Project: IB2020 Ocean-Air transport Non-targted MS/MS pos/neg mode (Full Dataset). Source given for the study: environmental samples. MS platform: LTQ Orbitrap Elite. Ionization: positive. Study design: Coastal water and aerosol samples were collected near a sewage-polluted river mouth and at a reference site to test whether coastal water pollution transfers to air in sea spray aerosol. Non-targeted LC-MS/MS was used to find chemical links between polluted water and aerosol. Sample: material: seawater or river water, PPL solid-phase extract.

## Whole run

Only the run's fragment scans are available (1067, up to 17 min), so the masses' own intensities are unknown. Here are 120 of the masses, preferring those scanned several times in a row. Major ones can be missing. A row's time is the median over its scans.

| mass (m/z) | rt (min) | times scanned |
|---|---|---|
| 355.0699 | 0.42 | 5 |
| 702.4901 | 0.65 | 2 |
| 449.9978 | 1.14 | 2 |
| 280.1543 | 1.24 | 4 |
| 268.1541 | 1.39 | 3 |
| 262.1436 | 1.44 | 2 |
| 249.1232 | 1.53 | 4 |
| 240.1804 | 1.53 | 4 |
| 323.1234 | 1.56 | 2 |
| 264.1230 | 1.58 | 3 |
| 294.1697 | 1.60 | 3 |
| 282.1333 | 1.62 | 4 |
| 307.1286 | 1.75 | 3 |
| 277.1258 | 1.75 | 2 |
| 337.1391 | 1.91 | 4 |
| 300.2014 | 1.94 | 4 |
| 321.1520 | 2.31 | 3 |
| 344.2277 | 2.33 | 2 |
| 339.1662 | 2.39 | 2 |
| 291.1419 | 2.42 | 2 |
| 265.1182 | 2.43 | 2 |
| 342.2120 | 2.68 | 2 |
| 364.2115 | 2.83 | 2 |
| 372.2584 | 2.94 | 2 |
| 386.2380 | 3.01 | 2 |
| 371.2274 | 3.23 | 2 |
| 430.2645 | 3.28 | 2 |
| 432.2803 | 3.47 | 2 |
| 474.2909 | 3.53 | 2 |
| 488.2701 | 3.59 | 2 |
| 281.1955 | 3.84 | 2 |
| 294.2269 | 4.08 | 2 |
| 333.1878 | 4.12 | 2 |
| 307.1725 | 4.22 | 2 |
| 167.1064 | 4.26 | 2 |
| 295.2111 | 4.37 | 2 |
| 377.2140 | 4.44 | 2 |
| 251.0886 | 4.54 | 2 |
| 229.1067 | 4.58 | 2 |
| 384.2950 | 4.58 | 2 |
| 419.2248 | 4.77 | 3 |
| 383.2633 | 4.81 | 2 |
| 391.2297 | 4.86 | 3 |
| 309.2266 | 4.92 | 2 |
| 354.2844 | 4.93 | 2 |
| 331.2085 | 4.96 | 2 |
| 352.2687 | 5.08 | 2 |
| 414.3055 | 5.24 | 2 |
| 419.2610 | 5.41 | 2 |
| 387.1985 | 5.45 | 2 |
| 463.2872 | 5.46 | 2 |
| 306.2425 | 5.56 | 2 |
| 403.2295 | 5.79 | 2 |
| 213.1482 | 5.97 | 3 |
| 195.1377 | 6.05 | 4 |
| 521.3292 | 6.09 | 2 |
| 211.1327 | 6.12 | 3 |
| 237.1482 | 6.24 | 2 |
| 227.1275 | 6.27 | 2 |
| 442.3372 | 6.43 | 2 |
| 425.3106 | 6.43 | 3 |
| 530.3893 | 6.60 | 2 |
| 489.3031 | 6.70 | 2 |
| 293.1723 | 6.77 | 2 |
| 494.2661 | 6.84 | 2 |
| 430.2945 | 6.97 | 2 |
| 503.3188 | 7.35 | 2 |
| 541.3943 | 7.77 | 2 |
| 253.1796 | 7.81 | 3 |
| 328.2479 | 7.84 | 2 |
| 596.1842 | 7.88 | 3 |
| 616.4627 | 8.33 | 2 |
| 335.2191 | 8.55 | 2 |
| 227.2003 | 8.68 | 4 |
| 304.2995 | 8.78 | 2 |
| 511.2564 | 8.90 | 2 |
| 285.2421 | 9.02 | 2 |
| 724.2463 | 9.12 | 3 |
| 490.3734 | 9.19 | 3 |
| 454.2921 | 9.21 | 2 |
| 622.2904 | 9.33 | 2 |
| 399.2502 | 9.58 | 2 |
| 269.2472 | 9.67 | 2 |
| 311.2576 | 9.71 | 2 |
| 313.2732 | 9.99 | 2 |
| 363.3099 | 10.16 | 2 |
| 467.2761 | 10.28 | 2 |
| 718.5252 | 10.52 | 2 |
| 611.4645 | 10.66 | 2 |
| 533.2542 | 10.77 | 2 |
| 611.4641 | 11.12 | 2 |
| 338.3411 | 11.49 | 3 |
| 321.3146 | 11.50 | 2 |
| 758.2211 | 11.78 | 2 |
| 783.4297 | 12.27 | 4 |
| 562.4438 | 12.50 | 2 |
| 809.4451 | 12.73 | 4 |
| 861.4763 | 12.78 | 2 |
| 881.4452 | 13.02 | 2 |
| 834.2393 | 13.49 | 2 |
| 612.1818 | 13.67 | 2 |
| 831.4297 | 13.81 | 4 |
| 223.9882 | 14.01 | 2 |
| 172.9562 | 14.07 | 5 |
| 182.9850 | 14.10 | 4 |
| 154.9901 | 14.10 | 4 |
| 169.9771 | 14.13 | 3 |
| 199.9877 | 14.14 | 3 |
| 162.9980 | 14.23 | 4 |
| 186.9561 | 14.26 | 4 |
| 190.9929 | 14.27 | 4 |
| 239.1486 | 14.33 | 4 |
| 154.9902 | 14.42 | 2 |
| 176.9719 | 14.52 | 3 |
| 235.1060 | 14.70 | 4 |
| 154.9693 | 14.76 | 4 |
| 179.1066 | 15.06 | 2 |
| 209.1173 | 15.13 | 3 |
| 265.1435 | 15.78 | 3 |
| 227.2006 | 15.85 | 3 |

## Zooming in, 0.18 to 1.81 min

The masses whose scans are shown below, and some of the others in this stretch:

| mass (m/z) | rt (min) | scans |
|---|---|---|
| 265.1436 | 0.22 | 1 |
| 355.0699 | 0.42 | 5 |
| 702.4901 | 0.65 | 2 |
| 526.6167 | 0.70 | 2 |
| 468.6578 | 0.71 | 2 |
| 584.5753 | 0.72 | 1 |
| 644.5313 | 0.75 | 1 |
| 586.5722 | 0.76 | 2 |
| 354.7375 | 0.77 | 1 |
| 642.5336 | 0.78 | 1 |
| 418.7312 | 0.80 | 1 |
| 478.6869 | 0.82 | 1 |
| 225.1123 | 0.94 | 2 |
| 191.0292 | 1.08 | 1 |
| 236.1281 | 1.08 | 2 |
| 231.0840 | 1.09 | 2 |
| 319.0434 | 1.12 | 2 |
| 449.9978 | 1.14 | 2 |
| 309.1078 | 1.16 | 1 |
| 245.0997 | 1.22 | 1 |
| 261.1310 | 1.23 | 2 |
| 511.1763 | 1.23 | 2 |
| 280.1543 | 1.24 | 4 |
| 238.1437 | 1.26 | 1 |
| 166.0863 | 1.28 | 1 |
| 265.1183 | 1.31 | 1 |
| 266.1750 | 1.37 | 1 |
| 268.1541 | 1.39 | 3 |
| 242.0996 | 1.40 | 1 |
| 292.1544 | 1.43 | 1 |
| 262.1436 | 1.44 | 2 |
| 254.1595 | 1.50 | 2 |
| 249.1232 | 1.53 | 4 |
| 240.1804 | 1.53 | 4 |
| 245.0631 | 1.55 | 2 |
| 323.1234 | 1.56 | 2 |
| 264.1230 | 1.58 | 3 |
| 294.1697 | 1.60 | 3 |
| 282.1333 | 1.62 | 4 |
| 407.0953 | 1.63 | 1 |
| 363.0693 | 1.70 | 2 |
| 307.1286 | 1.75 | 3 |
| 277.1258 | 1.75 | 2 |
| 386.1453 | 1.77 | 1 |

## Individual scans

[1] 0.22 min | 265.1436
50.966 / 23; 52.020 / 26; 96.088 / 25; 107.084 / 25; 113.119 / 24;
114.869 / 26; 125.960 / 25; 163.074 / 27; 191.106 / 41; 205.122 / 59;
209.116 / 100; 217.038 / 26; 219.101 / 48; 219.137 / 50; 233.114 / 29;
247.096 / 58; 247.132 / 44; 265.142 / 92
Ion formula probably C15H21O4+. Confidence 0.86.
Peak formulas, by exact mass: 107.084: C8H11+; 163.074: C10H11O2+; 191.106: C12H15O2+ loss of C3H6O2; 205.122: C13H17O2+ loss of C2H4O2; 209.116: C12H17O3+ loss of C3H4O; 219.101: C13H15O3+ loss of C2H6O; 219.137: C14H19O2+ loss of CH2O2; 247.132: C15H19O3+ loss of H2O; 265.142: precursor

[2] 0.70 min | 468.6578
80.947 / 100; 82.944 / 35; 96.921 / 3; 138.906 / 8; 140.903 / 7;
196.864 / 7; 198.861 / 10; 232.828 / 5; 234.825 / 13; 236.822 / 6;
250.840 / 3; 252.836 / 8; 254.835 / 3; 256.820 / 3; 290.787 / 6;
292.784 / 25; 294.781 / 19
Likely inorganic or metal-containing ion. Confidence 0.80.

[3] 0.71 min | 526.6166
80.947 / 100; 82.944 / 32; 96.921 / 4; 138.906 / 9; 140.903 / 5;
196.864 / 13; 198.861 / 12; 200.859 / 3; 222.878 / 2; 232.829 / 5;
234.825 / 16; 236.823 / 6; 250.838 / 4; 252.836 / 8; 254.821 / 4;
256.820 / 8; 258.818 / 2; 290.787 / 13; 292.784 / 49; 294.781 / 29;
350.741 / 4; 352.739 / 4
Likely inorganic or metal-containing ion. Confidence 0.80.

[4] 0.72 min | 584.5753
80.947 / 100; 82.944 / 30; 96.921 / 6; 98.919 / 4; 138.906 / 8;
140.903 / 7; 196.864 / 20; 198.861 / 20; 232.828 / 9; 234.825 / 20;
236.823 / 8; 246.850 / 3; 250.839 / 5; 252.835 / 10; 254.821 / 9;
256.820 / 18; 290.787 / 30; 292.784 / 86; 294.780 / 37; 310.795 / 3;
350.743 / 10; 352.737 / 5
Likely inorganic or metal-containing ion. Confidence 0.80.

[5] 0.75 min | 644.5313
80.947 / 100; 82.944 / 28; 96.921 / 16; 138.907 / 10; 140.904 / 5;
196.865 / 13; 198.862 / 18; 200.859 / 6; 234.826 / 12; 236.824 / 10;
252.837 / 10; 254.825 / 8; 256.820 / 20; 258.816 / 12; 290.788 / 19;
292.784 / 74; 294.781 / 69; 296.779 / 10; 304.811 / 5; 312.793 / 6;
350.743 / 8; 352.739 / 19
Likely inorganic or metal-containing ion. Confidence 0.80.

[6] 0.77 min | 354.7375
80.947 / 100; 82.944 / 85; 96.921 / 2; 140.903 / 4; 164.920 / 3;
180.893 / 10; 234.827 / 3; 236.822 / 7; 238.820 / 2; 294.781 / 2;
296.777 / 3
Likely inorganic or metal-containing ion. Confidence 0.80.

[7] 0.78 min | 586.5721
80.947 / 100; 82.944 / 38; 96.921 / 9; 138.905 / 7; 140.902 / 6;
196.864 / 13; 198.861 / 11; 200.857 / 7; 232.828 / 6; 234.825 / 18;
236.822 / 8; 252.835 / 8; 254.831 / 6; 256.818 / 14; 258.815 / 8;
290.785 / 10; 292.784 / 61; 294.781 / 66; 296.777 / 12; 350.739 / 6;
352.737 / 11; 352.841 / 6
Likely inorganic or metal-containing ion. Confidence 0.80.

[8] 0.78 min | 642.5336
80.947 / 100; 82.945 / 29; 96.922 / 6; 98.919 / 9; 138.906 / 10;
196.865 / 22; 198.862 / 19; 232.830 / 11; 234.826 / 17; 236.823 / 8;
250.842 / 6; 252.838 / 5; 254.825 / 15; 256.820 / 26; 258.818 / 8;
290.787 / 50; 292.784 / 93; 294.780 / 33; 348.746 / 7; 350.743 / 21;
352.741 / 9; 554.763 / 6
Likely inorganic or metal-containing ion. Confidence 0.80.

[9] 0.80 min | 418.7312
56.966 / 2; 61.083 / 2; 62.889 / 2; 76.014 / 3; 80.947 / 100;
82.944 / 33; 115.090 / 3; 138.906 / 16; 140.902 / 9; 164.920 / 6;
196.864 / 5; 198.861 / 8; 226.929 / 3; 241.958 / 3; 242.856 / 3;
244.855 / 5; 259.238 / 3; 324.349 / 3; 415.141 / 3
Likely inorganic or metal-containing ion. Confidence 0.80.

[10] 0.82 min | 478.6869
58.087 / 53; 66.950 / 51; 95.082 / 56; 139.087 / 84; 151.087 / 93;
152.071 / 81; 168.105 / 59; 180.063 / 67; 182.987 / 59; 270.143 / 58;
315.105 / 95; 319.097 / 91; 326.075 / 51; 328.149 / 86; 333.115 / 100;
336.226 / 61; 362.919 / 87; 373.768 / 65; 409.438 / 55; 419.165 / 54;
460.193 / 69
Likely inorganic or metal-containing ion. A better scan would help confirm this. Confidence 0.78.

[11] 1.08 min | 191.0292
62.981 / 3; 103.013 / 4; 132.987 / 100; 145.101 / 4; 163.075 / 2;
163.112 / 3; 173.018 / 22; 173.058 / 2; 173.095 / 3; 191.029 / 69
Likely inorganic or metal-containing ion. Confidence 0.80.

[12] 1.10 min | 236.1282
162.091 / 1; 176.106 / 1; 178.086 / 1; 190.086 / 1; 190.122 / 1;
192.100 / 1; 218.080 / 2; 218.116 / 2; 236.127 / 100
Likely formula C13H17NO3 ([M+H]+, ion C13H18NO3+). Confidence 0.71.
Peak formulas, by exact mass: 162.091: C10H12NO+ loss of C3H6O2; 176.106: C11H14NO+ loss of C2H4O2; 178.086: C10H12NO2+ loss of C3H6O; 190.086: C11H12NO2+ loss of C2H6O; 190.122: C12H16NO+ loss of CH2O2; 192.100: C11H14NO2+ loss of C2H4O; 218.116: C13H16NO2+ loss of H2O; 236.127: precursor
Possible structures for C13H17NO3 [M+H]+ (probability): Virosine B, O=C1C=C2CC3C(O)CC2(O1)C1CCCCN31 16%; O=C1C=C2CC(O)C3CC2(O1)C1CCCCN31 4%; O=C1C=C2C(O)CC3CC2(O1)C1CCCCN31 3%; not listed 77%

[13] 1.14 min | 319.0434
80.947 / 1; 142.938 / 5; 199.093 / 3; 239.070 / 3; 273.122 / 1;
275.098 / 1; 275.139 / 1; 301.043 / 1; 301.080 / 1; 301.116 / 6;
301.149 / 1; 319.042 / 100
Ion formula probably C11H12KN4O5+. This ion alone may not settle the call.

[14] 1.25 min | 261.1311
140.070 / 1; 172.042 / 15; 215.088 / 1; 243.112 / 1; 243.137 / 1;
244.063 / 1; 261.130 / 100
Ion formula probably C10H22NaO6+. This ion alone may not settle the call.

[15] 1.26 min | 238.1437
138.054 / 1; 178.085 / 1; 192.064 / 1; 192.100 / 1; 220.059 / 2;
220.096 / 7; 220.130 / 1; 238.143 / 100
Composition C13H20NO3+; not identified further. This ion alone may not settle the call.

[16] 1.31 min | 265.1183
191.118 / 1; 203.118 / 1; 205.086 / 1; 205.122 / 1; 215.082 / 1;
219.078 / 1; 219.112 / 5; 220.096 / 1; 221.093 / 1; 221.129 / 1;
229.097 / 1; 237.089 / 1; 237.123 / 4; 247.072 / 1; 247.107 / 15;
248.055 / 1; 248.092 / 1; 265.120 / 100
Tentative formulas, best first: C13H17N2O4+ 0.91. If right, neutral C13H16N2O4, [M+H]+. If C13H17N2O4+: assigned product ions: 247.107 C13H15N2O3+, 237.123 C12H17N2O3+, 219.112 C12H15N2O2+, 205.086 C12H13O3+, 203.118 C12H15N2O+, 191.118 C11H15N2O+. Losses from the precursor: H2O to 247.107, CO to 237.123, CH2O2 to 219.112.

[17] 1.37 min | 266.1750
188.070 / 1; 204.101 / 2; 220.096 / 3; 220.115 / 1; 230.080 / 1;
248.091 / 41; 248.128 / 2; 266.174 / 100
Ion formula probably C15H24NO3+. The call may need more than this one scan.

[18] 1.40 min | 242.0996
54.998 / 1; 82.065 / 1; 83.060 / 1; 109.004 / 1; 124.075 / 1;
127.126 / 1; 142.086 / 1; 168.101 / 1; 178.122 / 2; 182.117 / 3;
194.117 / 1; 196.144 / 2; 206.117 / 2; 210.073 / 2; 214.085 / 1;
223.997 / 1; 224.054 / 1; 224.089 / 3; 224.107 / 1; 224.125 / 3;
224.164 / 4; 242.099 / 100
Composition C9H17NNaO5+; not identified further. This ion alone may not settle the call.

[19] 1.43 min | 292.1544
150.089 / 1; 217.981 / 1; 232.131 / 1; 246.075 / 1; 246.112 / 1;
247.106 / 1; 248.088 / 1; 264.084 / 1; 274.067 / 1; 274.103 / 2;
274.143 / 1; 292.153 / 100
Ion formula probably C16H22NO4+. This ion alone may not settle the call.

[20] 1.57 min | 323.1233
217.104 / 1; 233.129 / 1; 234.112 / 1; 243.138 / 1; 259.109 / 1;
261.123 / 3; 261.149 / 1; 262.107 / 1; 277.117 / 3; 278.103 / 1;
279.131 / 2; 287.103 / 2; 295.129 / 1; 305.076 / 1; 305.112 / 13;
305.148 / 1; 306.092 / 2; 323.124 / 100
Composition C15H19N2O6+; not identified further. A better scan would help confirm this. Confidence 0.98.
Peak formulas, by exact mass: 234.112: C13H16NO3+ loss of C2H3NO3; 262.107: C14H16NO4+ loss of CH3NO2; 277.117: C14H17N2O4+ loss of CH2O2; 305.112: C15H17N2O5+ loss of H2O; 323.124: precursor

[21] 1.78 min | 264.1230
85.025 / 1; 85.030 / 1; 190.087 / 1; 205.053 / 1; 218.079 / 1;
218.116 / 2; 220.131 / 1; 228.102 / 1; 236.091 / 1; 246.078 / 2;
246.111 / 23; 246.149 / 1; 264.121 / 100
Likely formula C14H17NO4 ([M+H]+, ion C14H18NO4+). Confidence 0.71.
Peak formulas, by exact mass: 218.116: C13H16NO2+ loss of CH2O2; 246.111: C14H16NO3+ loss of H2O; 264.121: precursor

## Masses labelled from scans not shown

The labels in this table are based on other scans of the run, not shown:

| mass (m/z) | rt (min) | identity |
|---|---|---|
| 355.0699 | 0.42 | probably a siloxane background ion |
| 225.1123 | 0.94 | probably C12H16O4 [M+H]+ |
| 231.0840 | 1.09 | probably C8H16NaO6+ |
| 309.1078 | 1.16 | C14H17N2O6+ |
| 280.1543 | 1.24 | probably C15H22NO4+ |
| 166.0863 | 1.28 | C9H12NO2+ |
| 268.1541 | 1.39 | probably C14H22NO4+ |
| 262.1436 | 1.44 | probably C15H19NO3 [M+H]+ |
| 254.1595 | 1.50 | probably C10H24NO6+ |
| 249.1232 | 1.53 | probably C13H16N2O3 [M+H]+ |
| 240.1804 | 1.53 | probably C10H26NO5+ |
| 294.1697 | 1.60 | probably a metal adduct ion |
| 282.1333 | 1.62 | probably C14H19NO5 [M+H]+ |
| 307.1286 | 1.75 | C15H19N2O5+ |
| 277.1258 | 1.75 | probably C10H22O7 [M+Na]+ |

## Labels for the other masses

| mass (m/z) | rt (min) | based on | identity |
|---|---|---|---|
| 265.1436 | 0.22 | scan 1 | tentatively C15H21O4+ |
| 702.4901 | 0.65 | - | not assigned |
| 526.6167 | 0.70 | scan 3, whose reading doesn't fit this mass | not assigned |
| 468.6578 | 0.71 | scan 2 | probably an inorganic or metal-containing ion |
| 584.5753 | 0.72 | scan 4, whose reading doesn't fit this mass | not assigned |
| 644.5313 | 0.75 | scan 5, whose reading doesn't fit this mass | not assigned |
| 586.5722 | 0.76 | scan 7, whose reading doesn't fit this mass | not assigned |
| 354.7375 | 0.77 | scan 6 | probably an inorganic or metal-containing ion |
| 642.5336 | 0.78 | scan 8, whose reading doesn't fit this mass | not assigned |
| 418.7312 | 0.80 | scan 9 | probably an inorganic or metal-containing ion |
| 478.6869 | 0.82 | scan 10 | probably an inorganic or metal-containing ion |
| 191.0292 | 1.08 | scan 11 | probably an inorganic or metal-containing ion |
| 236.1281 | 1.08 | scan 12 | probably C13H17NO3 [M+H]+ |
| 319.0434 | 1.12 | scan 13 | tentatively C11H12KN4O5+ |
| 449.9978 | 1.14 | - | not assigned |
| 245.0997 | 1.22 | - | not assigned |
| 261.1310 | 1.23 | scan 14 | tentatively C10H22NaO6+ |
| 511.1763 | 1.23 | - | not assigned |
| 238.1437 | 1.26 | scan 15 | probably C13H20NO3+ |
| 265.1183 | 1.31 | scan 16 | not assigned |
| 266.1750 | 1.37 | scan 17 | tentatively C15H24NO3+ |
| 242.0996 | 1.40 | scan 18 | probably C9H17NNaO5+ |
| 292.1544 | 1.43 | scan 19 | tentatively C16H22NO4+ |
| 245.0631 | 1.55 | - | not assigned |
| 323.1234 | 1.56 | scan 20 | probably C15H19N2O6+ |
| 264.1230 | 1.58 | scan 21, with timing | probably [M+H-H2O]+ of the molecule that gives 282.1333 (C14H19NO5) |
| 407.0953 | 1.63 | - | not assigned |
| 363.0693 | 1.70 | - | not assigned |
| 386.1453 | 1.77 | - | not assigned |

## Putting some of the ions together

- At 1.62 min, 2 masses probably come from one molecule, C14H19NO5: 282.1333 [M+H]+ and 264.1230 [M+H-H2O]+.